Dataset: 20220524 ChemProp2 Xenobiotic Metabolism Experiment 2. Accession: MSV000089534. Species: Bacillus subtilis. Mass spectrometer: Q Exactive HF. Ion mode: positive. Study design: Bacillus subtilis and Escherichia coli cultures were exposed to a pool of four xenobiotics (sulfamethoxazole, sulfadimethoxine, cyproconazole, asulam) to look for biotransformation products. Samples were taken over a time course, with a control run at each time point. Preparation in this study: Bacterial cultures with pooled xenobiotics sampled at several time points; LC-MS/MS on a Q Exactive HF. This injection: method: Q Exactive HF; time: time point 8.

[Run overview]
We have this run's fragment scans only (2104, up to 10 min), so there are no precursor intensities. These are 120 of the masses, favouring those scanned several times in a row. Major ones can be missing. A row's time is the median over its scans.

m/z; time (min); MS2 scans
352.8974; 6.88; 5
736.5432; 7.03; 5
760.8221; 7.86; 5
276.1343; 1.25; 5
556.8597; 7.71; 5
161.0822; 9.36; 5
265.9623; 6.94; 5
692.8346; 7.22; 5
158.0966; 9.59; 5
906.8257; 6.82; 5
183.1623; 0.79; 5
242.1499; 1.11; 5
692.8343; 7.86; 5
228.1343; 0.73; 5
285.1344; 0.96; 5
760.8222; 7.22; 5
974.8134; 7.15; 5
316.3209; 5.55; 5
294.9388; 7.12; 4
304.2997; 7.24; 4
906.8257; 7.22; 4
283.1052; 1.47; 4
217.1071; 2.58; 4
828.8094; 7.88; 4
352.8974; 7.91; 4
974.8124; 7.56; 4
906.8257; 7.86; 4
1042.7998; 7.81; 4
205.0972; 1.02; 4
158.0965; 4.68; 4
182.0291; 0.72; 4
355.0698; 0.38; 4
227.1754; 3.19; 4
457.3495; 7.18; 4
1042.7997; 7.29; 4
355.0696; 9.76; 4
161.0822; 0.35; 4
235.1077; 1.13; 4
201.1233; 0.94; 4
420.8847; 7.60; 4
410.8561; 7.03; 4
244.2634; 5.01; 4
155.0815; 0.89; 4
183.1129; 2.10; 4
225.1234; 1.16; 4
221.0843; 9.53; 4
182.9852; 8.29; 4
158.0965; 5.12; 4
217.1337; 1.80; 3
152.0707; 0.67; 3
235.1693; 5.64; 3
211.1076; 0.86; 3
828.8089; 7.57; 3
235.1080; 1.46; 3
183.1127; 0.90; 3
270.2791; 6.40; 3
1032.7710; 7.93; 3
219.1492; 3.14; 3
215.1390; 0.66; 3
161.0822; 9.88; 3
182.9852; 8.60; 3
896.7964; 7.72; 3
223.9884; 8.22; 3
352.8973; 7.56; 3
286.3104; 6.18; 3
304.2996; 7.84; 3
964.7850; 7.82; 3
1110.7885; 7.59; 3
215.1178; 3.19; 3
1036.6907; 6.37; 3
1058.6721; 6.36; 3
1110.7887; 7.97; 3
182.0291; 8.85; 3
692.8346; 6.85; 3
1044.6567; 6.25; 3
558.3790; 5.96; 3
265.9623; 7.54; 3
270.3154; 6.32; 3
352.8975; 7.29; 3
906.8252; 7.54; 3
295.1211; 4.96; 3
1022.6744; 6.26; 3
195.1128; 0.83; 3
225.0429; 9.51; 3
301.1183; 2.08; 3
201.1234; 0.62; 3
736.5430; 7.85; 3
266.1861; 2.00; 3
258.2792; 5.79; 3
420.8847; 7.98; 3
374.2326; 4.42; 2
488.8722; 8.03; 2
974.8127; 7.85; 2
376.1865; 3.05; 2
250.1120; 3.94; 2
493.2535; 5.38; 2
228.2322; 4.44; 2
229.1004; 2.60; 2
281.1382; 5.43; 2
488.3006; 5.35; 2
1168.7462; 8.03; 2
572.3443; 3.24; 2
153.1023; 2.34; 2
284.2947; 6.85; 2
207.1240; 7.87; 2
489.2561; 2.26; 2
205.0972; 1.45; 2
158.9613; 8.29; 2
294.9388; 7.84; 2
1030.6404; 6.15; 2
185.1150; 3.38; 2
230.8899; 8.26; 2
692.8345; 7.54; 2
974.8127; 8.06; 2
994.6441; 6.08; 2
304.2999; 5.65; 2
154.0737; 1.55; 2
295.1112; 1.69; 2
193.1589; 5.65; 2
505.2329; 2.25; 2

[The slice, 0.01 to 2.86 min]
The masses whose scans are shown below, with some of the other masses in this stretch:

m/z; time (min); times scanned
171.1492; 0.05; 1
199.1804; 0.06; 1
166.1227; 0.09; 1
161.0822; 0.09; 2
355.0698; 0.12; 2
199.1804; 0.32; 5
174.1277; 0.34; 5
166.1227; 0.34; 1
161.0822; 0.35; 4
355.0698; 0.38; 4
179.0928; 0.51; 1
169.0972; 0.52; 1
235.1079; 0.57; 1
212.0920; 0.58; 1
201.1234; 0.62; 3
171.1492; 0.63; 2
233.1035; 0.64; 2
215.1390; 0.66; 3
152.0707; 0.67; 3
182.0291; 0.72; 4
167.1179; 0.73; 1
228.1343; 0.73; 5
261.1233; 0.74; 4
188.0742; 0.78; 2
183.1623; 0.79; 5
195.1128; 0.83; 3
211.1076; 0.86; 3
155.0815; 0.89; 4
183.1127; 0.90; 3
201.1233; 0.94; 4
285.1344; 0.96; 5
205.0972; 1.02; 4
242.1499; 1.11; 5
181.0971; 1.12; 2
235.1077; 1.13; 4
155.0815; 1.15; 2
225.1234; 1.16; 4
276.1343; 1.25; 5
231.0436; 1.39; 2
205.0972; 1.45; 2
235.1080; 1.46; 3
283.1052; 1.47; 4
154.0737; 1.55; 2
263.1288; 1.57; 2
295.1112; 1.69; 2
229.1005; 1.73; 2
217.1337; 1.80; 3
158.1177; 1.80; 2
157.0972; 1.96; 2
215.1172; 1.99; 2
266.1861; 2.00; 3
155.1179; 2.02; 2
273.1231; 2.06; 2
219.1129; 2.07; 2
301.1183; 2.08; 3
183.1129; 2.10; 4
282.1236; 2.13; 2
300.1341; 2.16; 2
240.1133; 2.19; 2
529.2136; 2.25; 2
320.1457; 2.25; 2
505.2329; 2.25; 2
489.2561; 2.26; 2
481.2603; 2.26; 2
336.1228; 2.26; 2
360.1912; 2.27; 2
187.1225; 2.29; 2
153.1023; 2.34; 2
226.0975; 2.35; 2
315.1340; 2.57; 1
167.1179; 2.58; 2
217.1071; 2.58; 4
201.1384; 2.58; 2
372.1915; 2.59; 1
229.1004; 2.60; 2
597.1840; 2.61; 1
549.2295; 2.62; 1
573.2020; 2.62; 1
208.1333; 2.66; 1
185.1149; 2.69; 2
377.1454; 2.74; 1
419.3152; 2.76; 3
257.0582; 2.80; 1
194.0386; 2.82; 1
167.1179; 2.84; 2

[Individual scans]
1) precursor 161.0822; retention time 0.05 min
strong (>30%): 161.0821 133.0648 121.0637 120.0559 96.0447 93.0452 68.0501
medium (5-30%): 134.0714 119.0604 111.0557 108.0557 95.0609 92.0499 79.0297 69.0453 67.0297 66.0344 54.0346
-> Composition C8H9N4+; not identified further.
Peak assignments:
- 54.0346 C3H4N+
- 66.0344 C4H4N+ (C4H5N3 lost)
- 67.0297 C3H3N2+ (C5H6N2 lost)
- 68.0501 C4H6N+ (C4H3N3 lost)
- 69.0453 C3H5N2+ (C5H4N2 lost)
- 79.0297 C4H3N2+ (C4H6N2 lost)
- 92.0499 C6H6N+ (C2H3N3 lost)
- 93.0452 C5H5N2+ (C3H4N2 lost)
- 95.0609 C5H7N2+ (C3H2N2 lost)
- 108.0557 C5H6N3+ (C3H3N lost)
- 119.0604 C7H7N2+ (CH2N2 lost)
- 120.0559 C6H6N3+ (C2H3N lost)
- 121.0637 C6H7N3+•
- 134.0714 C7H8N3+ (HCN lost)
- 161.0821 C8H9N4+ precursor

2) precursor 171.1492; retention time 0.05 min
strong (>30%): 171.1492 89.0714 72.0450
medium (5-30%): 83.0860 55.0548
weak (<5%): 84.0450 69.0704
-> Ion C9H19N2O+, likely [M+H]+ of C9H18N2O; structure open.
Structure candidates for C9H18N2O [M+H]+, most likely first:
- 3-Cyclohexyl-1,1-dimethylurea, CN(C)C(=O)NC1CCCCC1, p=0.28
- something else, p=0.72
Peak assignments:
- 55.0548 C4H7+
- 69.0704 C5H9+
- 72.0450 C3H6NO+ (C6H13N lost)
- 83.0860 C6H11+ (C3H8N2O lost)
- 84.0450 C4H6NO+ (C5H13N lost)
- 89.0714 C3H9N2O+ (C6H10 lost)
- 171.1492 C9H19N2O+ precursor

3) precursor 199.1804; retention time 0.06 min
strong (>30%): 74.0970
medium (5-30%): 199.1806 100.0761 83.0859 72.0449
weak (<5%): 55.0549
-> Ion C11H23N2O+, likely [M+H]+ of C11H22N2O; structure open.
Structure candidates for C11H22N2O [M+H]+, most likely first:
- 3-cyclohexyl-1,1-diethylurea, CCN(CC)C(=O)NC1CCCCC1, p=0.20
- something else, p=0.80
Peak assignments:
- 72.0449 C3H6NO+
- 74.0970 C4H12N+
- 83.0859 C6H11+
- 100.0761 C5H10NO+ (C6H13N lost)
- 199.1806 C11H23N2O+ precursor

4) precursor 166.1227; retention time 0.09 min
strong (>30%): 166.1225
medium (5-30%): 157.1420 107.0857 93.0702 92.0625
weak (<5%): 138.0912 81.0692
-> Composition C10H16NO+; not identified further.
Peak assignments:
- 81.0692 C6H9+ (C4H7NO lost)
- 92.0625 C7H8+•
- 93.0702 C7H9+ (C3H7NO lost)
- 107.0857 C8H11+ (C2H5NO lost)
- 138.0912 C8H12NO+ (C2H4 lost)
- 166.1225 C10H16NO+ precursor

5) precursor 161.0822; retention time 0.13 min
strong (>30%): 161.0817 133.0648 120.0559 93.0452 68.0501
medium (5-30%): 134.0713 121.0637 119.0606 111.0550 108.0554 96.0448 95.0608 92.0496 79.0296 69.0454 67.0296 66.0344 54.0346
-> Composition C8H9N4+; not identified further.
Peak assignments:
- 54.0346 C3H4N+
- 66.0344 C4H4N+ (C4H5N3 lost)
- 67.0296 C3H3N2+ (C5H6N2 lost)
- 68.0501 C4H6N+ (C4H3N3 lost)
- 69.0454 C3H5N2+ (C5H4N2 lost)
- 79.0296 C4H3N2+ (C4H6N2 lost)
- 92.0496 C6H6N+ (C2H3N3 lost)
- 93.0452 C5H5N2+ (C3H4N2 lost)
- 95.0608 C5H7N2+ (C3H2N2 lost)
- 108.0554 C5H6N3+ (C3H3N lost)
- 119.0606 C7H7N2+ (CH2N2 lost)
- 120.0559 C6H6N3+ (C2H3N lost)
- 121.0637 C6H7N3+•
- 134.0713 C7H8N3+ (HCN lost)
- 161.0817 C8H9N4+ precursor

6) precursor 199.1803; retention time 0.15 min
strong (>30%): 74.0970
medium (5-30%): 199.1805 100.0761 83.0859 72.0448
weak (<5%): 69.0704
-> Ion C11H23N2O+, likely [M+H]+ of C11H22N2O; structure open. Likely class: Organic carbonic acids and derivatives.
Structure candidates for C11H22N2O [M+H]+, most likely first:
- 3-cyclohexyl-1,1-diethylurea, CCN(CC)C(=O)NC1CCCCC1, p=0.20
- something else, p=0.80
Peak assignments:
- 69.0704 C5H9+
- 72.0448 C3H6NO+
- 74.0970 C4H12N+
- 83.0859 C6H11+
- 100.0761 C5H10NO+ (C6H13N lost)
- 199.1805 C11H23N2O+ precursor

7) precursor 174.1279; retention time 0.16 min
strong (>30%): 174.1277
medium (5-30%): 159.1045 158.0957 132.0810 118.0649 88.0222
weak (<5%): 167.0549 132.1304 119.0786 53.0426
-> Ion C12H16N+, likely [M+H]+ of C12H15N; structure open. A better scan would help confirm this.
Structure candidates for C12H15N [M+H]+, most likely first:
- 2,2,4-Trimethyl-1,2-dihydroquinoline, CC1=CC(C)(C)Nc2ccccc21, p=0.44
- N,N-dimethyl-5,8-dihydronaphthalen-1-amine, CN(C)c1cccc2c1CC=CC2, p=0.08
- 6-(3-methylphenyl)-2,3,4,5-tetrahydropyridine, Cc1cccc(C2=NCCCC2)c1, p=0.03
- something else, p=0.45
Peak assignments:
- 118.0649 C8H8N+ (C4H8 lost)
- 132.0810 C9H10N+ (C3H6 lost)
- 158.0957 C11H12N+ (CH4 lost)
- 159.1045 C11H13N+•
- 174.1277 C12H16N+ precursor

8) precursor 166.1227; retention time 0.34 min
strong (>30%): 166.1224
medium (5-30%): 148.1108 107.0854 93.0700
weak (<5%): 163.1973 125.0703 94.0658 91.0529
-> Composition C10H16NO+; not identified further.
Peak assignments:
- 93.0700 C7H9+ (C3H7NO lost)
- 94.0658 C6H8N+ (C4H8O lost)
- 107.0854 C8H11+ (C2H5NO lost)
- 166.1224 C10H16NO+ precursor

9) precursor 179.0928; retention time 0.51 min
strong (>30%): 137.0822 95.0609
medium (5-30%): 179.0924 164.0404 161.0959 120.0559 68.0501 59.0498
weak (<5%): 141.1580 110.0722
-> Ion C8H11N4O+, likely [M+H]+ of C8H10N4O; structure open.
Peak assignments:
- 59.0498 C3H7O+
- 68.0501 C4H6N+
- 95.0609 C5H7N2+ (C3H4N2O lost)
- 110.0722 C5H8N3+ (C3H3NO lost)
- 120.0559 C6H6N3+ (C2H5NO lost)
- 137.0822 C6H9N4+ (C2H2O lost)
- 179.0924 C8H11N4O+ precursor

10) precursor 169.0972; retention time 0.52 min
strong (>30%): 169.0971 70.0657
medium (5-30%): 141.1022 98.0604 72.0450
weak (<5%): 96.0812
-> Composition C8H13N2O2+; not identified further. Likely class: Carboxylic acids and derivatives. May be an in-source fragment.
Peak assignments:
- 70.0657 C4H8N+ (C4H5NO2 lost)
- 72.0450 C3H6NO+ (C5H7NO lost)
- 98.0604 C5H8NO+ (C3H5NO lost)
- 141.1022 C7H13N2O+ (CO lost)
- 169.0971 C8H13N2O2+ precursor

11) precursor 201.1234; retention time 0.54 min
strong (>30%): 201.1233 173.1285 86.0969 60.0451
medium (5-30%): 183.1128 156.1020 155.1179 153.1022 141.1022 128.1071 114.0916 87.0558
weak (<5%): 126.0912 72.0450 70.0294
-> Ion C9H17N2O3+, likely [M+H]+ of C9H16N2O3; structure open. Likely class: Carboxylic acids and derivatives.
Peak assignments:
- 60.0451 C2H6NO+
- 70.0294 C3H4NO+
- 72.0450 C3H6NO+
- 86.0969 C5H12N+
- 87.0558 C3H7N2O+
- 114.0916 C6H12NO+ (C3H5NO2 lost)
- 126.0912 C7H12NO+ (C2H5NO2 lost)
- 128.1071 C7H14NO+ (C2H3NO2 lost)
- 141.1022 C7H13N2O+ (C2H4O2 lost)
- 153.1022 C8H13N2O+ (CH4O2 lost)
- 155.1179 C8H15N2O+ (CH2O2 lost)
- 156.1020 C8H14NO2+ (CH3NO lost)
- 173.1285 C8H17N2O2+ (CO lost)
- 183.1128 C9H15N2O2+ (H2O lost)
- 201.1233 C9H17N2O3+ precursor

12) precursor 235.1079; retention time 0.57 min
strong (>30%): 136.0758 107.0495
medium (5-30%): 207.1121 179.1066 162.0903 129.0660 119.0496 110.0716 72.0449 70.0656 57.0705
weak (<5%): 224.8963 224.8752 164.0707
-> Composition C12H15N2O3+; not identified further. Likely class: Carboxylic acids and derivatives.
Peak assignments:
- 57.0705 C4H9+
- 70.0656 C4H8N+
- 72.0449 C3H6NO+
- 107.0495 C7H7O+
- 119.0496 C8H7O+
- 129.0660 C5H9N2O2+
- 136.0758 C8H10NO+ (C4H5NO2 lost)
- 179.1066 C11H15O2+ (CN2O lost)
- 207.1121 C11H15N2O2+ (CO lost)

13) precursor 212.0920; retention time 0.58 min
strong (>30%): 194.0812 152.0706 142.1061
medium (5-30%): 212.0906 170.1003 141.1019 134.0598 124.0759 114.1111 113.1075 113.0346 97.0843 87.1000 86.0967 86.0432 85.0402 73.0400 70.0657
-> Tentative composition C10H14NO4+.

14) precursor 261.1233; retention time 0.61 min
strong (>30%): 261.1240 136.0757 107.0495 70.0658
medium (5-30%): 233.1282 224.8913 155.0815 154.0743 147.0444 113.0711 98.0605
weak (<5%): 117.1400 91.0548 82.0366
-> [M+H]+ of cyclo(tyrosyl-prolyl) (C14H16N2O3); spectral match. O=C1C(Cc2ccc(O)cc2)N=C(O)C2CCCN12. (Organic acids and derivatives / Carboxylic acids and derivatives).
Peak assignments:
- 70.0658 C4H8N+ pyrrolinium (proline/pyrrolidine immonium)
- 98.0605 C5H8NO+
- 107.0495 C7H7O+ hydroxybenzyl
- 113.0711 C5H9N2O+
- 136.0757 C8H10NO+ tyrosine immonium
- 147.0444 C9H7O2+
- 155.0815 C7H11N2O2+
- 233.1282 C13H17N2O2+ (CO lost)
- 261.1240 C14H17N2O3+ precursor

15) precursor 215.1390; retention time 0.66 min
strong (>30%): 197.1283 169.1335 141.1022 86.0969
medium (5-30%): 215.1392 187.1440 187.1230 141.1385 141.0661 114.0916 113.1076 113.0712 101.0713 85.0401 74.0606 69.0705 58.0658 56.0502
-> Ion C10H19N2O3+, likely [M+H]+ of C10H18N2O3; structure open.
Structure candidates for C10H18N2O3 [M+H]+, most likely first:
- CC(C)CC1NC(=O)C(C(C)O)NC1=O, p=0.20
- 3-butan-2-yl-6-(1-hydroxyethyl)piperazine-2,5-dione, CCC(C)C1NC(=O)C(C(C)O)NC1=O (in silico), p=0.08
- something else, p=0.72
Peak assignments:
- 56.0502 C3H6N+
- 58.0658 C3H8N+
- 69.0705 C5H9+
- 74.0606 C3H8NO+
- 85.0401 C3H5N2O+
- 86.0969 C5H12N+
- 101.0713 C4H9N2O+
- 113.0712 C5H9N2O+
- 113.1076 C6H13N2+
- 114.0916 C6H12NO+
- 141.0661 C6H9N2O2+ (C4H10O lost)
- 141.1022 C7H13N2O+ (C3H6O2 lost)
- 141.1385 C8H17N2+ (C2H2O3 lost)
- 169.1335 C9H17N2O+ (CH2O2 lost)
- 187.1440 C9H19N2O2+ (CO lost)
- 197.1283 C10H17N2O2+ (H2O lost)
- 215.1392 C10H19N2O3+ precursor

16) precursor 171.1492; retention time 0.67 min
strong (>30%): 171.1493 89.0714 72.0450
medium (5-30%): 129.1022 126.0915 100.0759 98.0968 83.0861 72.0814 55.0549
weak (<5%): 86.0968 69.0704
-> Ion C9H19N2O+, likely [M+H]+ of C9H18N2O; structure open.
Structure candidates for C9H18N2O [M+H]+, most likely first:
- 3-Cyclohexyl-1,1-dimethylurea, CN(C)C(=O)NC1CCCCC1, p=0.38
- something else, p=0.62
Peak assignments:
- 55.0549 C4H7+
- 69.0704 C5H9+
- 72.0450 C3H6NO+ (C6H13N lost)
- 72.0814 C4H10N+ (C5H9NO lost)
- 83.0861 C6H11+ (C3H8N2O lost)
- 86.0968 C5H12N+ (C4H7NO lost)
- 89.0714 C3H9N2O+ (C6H10 lost)
- 98.0968 C6H12N+ (C3H7NO lost)
- 100.0759 C5H10NO+ (C4H9N lost)
- 126.0915 C7H12NO+ (C2H7N lost)
- 129.1022 C6H13N2O+ (C3H6 lost)
- 171.1493 C9H19N2O+ precursor

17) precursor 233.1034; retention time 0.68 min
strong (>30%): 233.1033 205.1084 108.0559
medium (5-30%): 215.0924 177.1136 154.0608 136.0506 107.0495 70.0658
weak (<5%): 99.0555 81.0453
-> Ion C11H13N4O2+, likely [M+H]+ of C11H12N4O2; structure open. Likely class: Carboxylic acids and derivatives.
Structure candidates for C11H12N4O2 [M+H]+, most likely first:
- O=C1C(=Cc2cnc[nH]2)N=C(O)C2CCCN12 (in silico), p=0.21
- something else, p=0.79
Peak assignments:
- 70.0658 C4H8N+
- 99.0555 C4H7N2O+
- 107.0495 C7H7O+
- 108.0559 C5H6N3+
- 136.0506 C6H6N3O+ (C5H7NO lost)
- 154.0608 C6H8N3O2+ (C5H5N lost)
- 205.1084 C10H13N4O+ (CO lost)
- 215.0924 C11H11N4O+ (H2O lost)
- 233.1033 C11H13N4O2+ precursor

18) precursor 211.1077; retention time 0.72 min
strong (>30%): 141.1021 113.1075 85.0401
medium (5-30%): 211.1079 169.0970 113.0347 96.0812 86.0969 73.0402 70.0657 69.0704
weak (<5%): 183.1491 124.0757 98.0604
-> Composition C10H15N2O3+; not identified further. Likely class: Carboxylic acids and derivatives.
Peak assignments:
- 69.0704 C5H9+
- 70.0657 C4H8N+
- 73.0402 C2H5N2O+
- 85.0401 C3H5N2O+
- 86.0969 C5H12N+
- 96.0812 C6H10N+
- 98.0604 C5H8NO+
- 113.0347 C4H5N2O2+ (C6H10O lost)
- 113.1075 C6H13N2+ (C4H2O3 lost)
- 141.1021 C7H13N2O+ (C3H2O2 lost)
- 169.0970 C8H13N2O2+ (C2H2O lost)
- 211.1079 C10H15N2O3+ precursor

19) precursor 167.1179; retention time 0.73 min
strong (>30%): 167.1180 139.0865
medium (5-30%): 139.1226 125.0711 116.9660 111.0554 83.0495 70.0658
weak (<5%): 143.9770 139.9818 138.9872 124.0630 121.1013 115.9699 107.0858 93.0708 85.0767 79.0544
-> Composition C9H15N2O+; not identified further.
Peak assignments:
- 70.0658 C4H8N+ (C5H7NO lost)
- 79.0544 C6H7+ (C3H8N2O lost)
- 83.0495 C5H7O+ (C4H8N2 lost)
- 85.0767 C4H9N2+ (C5H6O lost)
- 93.0708 C7H9+ (C2H6N2O lost)
- 107.0858 C8H11+ (CH4N2O lost)
- 111.0554 C5H7N2O+ (C4H8 lost)
- 125.0711 C6H9N2O+ (C3H6 lost)
- 139.0865 C7H11N2O+ (C2H4 lost)
- 139.1226 C8H15N2+ (CO lost)
- 167.1180 C9H15N2O+ precursor

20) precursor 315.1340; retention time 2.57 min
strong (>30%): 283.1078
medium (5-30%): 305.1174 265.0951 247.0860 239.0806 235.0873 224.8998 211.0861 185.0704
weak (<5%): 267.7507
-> Ion C17H19N2O4+, likely [M+H]+ of C17H18N2O4; structure open. Likely class: Harmala alkaloids.
Structure candidates for C17H18N2O4 [M+H]+, most likely first:
- COC(CC(=O)c1nccc2c1[nH]c1ccccc12)C(O)CO (in silico), p=0.18
- something else, p=0.82
Peak assignments:
- 185.0704 C11H9N2O+
- 211.0861 C13H11N2O+
- 235.0873 C15H11N2O+
- 247.0860 C16H11N2O+
- 283.1078 C16H15N2O3+ (CH4O lost)

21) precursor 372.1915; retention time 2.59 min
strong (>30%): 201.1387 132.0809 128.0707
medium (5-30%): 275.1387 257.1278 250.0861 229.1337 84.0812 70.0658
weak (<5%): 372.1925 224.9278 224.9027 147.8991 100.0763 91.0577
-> Ion C20H26N3O4+, likely [M+H]+ of C20H25N3O4; structure open.
Peak assignments:
- 70.0658 C4H8N+
- 84.0812 C5H10N+
- 100.0763 C5H10NO+
- 128.0707 C6H10NO2+
- 132.0809 C9H10N+
- 201.1387 C13H17N2+
- 229.1337 C14H17N2O+
- 257.1278 C15H17N2O2+
- 275.1387 C15H19N2O3+ (C5H7NO lost)
- 372.1925 C20H26N3O4+ precursor

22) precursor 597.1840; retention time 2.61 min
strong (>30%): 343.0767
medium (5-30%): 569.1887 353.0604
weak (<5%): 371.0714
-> C23H32F3N4O9S+ fits the precursor's mass; [M+H]+ of C23H31F3N4O9S. Structure not assigned.
Peak assignments:
- 569.1887 C22H32F3N4O8S+ (CO lost)

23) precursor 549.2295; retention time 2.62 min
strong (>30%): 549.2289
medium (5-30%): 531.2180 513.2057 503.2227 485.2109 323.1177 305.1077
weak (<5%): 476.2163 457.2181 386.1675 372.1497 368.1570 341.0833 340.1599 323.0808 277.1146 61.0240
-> Ion C23H28F3N10O3+; neutral C23H27F3N10O3, RDBE 14; structure open.
Peak assignments:
- 340.1599 C12H21F3N5O3+
- 341.0833 C10H8F3N10O+
- 503.2227 C22H26F3N10O+ (CH2O2 lost)
- 513.2057 C23H25F2N9O3+•
- 531.2180 C23H26F3N10O2+ (H2O lost)
- 549.2289 C23H28F3N10O3+ precursor

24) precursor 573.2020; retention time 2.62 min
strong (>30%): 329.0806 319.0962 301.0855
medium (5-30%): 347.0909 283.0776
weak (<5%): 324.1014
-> Formula candidates: C35H29N2O6+ 0.31.

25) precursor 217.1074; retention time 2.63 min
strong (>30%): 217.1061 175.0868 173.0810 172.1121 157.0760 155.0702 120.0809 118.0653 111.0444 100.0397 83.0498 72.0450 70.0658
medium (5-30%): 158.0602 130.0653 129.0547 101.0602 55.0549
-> Mass differences fit C6H10O5 to 55.0549. Small ions: 173.0810 C8H13O4+, 157.0760 C10H9N2+, 155.0702 C8H11O3+, 130.0653 C9H8N+, 129.0547 C6H9O3+, 120.0809 C8H10N+, 118.0653 C8H8N+, 111.0444 C6H7O2+, 101.0602 C5H9O2+.

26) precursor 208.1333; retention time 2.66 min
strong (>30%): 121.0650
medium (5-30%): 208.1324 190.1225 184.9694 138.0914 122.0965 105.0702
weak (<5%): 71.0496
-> Composition C12H18NO2+; not identified further. Likely class: Phenols.
Peak assignments:
- 105.0702 C8H9+
- 121.0650 C8H9O+ (C4H9NO lost)
- 122.0965 C8H12N+ (C4H6O2 lost)
- 138.0914 C8H12NO+ (C4H6O lost)
- 190.1225 C12H16NO+ (H2O lost)
- 208.1324 C12H18NO2+ precursor

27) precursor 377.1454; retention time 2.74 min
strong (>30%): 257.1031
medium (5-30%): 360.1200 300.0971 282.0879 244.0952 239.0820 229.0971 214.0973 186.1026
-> Likely Riboflavin, Cc1cc2nc3c(=O)[nH]c(=O)nc-3n(CC(O)C(O)C(O)CO)c2cc1C (C17H20N4O6, [M+H]+). Likely class: Pteridines and derivatives.
Structure candidates for C17H20N4O6 [M+H]+, most likely first:
- Riboflavin, Cc1cc2nc3c(=O)[nH]c(=O)nc-3n(CC(O)C(O)C(O)CO)c2cc1C, p=0.81
- something else, p=0.19
Peak assignments:
- 186.1026 C11H12N3+
- 214.0973 C12H12N3O+
- 229.0971 C13H13N2O2+
- 239.0820 C14H11N2O2+
- 282.0879 C15H12N3O3+
- 360.1200 C17H18N3O6+ (NH3 lost)

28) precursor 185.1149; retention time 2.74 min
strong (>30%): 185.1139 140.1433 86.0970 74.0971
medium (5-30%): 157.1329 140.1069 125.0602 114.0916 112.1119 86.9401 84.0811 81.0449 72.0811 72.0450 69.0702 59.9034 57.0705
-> Small ions: 140.1069 C8H14NO+, 125.0602 C7H9O2+, 114.0916 C6H12NO+, 112.1119 C7H14N+.

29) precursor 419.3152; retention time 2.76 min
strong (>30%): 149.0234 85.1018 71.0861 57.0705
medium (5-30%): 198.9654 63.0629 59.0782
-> Ion C26H43O4+, likely [M+H]+ of C26H42O4; structure open. Likely class: Benzene and substituted derivatives.
Peak assignments:
- 57.0705 C4H9+
- 71.0861 C5H11+
- 85.1018 C6H13+
- 149.0234 C8H5O3+

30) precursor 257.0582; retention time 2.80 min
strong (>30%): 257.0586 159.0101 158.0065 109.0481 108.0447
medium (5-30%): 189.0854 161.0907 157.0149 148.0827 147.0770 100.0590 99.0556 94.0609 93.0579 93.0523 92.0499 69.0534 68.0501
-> Small ions: 108.0447 C6H6NO+, 99.0556 C4H7N2O+, 92.0499 C6H6N+.

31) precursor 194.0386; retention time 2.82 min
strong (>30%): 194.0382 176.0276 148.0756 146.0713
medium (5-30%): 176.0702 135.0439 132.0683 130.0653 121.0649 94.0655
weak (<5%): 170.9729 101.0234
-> Mass differences fit H2O to 176.0276. Small ions: 146.0713 C8H8N3+, 130.0653 C9H8N+, 121.0649 C8H9O+, 94.0655 C6H8N+.

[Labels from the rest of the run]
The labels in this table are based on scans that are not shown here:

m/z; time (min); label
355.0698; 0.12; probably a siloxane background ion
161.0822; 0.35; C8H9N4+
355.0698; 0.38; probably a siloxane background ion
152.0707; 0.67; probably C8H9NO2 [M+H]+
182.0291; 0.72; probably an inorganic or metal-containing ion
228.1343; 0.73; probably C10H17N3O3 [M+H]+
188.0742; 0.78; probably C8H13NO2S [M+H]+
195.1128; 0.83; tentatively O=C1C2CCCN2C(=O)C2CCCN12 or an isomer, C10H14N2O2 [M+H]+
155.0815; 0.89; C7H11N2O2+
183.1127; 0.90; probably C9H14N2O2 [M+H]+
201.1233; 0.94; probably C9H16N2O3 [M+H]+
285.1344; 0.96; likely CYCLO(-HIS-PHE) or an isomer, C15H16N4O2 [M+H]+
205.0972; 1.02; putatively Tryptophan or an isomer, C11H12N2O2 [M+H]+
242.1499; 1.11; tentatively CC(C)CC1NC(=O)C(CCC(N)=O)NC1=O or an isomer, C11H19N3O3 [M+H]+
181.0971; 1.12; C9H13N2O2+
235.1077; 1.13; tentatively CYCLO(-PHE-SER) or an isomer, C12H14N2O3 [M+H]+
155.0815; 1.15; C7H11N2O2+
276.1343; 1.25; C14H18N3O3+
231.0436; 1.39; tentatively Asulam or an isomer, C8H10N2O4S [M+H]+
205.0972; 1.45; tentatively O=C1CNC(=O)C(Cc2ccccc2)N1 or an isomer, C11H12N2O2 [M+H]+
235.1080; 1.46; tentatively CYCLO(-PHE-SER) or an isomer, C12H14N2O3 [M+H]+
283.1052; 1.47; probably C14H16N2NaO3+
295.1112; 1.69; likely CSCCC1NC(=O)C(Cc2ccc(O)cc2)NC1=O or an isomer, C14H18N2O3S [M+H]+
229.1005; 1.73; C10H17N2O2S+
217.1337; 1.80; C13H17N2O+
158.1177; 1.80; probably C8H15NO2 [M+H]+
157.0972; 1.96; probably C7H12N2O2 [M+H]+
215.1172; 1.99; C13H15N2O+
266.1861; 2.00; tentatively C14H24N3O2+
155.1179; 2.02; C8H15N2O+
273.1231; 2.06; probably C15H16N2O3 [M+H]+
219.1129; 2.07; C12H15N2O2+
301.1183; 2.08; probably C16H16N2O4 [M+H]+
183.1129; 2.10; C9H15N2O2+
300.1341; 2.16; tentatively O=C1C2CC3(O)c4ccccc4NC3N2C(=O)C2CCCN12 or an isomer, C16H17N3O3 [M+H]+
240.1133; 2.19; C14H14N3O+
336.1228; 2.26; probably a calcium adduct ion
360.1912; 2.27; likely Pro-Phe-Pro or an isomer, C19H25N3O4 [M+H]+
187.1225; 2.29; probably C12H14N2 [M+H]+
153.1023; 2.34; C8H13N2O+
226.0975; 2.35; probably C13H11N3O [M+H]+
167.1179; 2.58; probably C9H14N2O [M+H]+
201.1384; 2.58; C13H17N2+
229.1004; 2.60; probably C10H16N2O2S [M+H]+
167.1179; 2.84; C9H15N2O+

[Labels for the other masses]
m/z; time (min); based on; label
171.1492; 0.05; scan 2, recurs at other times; probably C9H18N2O [M+H]+ (perhaps background, or a peak's tail)
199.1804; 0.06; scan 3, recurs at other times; probably C11H22N2O [M+H]+ (perhaps background, or a peak's tail)
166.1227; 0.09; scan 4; C10H16NO+
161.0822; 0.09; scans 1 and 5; C8H9N4+
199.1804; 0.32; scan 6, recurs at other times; probably C11H22N2O [M+H]+ (perhaps background, or a peak's tail)
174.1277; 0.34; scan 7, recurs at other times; probably C12H15N [M+H]+ (perhaps background, or a peak's tail)
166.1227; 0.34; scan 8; C10H16NO+
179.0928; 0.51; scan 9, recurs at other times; probably C8H10N4O [M+H]+ (perhaps background, or a peak's tail)
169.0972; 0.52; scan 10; C8H13N2O2+
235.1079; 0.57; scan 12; C12H15N2O3+
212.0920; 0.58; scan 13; tentatively C10H14NO4+
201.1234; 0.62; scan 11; probably C9H16N2O3 [M+H]+
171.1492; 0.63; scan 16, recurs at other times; probably C9H18N2O [M+H]+ (perhaps background, or a peak's tail)
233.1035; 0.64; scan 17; probably C11H12N4O2 [M+H]+
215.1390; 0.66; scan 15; probably C10H18N2O3 [M+H]+
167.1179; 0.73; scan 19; C9H15N2O+
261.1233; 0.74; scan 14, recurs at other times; putatively cyclo(tyrosyl-prolyl), C14H16N2O3 [M+H]+ (perhaps background, or a peak's tail)
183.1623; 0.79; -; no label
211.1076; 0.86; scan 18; C10H15N2O3+
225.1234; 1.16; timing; probably [M+H-NH3]+ of the molecule that gives 242.1499 (tentatively CC(C)CC1NC(=O)C(CCC(N)=O)NC1=O or an isomer)
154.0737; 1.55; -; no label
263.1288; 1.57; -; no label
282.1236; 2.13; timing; probably [M+H-H2O]+ of the molecule that gives 300.1341 (tentatively O=C1C2CC3(O)c4ccccc4NC3N2C(=O)C2CCCN12 or an isomer)
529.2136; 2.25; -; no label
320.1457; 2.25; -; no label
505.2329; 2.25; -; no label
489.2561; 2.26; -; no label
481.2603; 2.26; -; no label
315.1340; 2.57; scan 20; probably C17H18N2O4 [M+H]+
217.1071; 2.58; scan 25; no label
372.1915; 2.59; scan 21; probably C20H25N3O4 [M+H]+
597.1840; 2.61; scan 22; probably C23H31F3N4O9S [M+H]+
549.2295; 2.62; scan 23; C23H28F3N10O3+
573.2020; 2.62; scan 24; no label
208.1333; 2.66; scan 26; C12H18NO2+
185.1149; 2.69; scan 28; no label
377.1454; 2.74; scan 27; likely Riboflavin, C17H20N4O6 [M+H]+
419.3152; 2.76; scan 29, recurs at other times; probably C26H42O4 [M+H]+ (perhaps background, or a peak's tail)
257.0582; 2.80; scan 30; no label
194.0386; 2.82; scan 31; no label

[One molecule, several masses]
- At 1.11 min, 2 masses probably come from one molecule, tentatively CC(C)CC1NC(=O)C(CCC(N)=O)NC1=O or an isomer (C11H19N3O3): 242.1499 [M+H]+ and 225.1234 [M+H-NH3]+.
- At 2.16 min, 2 masses probably come from one molecule, tentatively O=C1C2CC3(O)c4ccccc4NC3N2C(=O)C2CCCN12 or an isomer (C16H17N3O3): 300.1341 [M+H]+ and 282.1236 [M+H-H2O]+.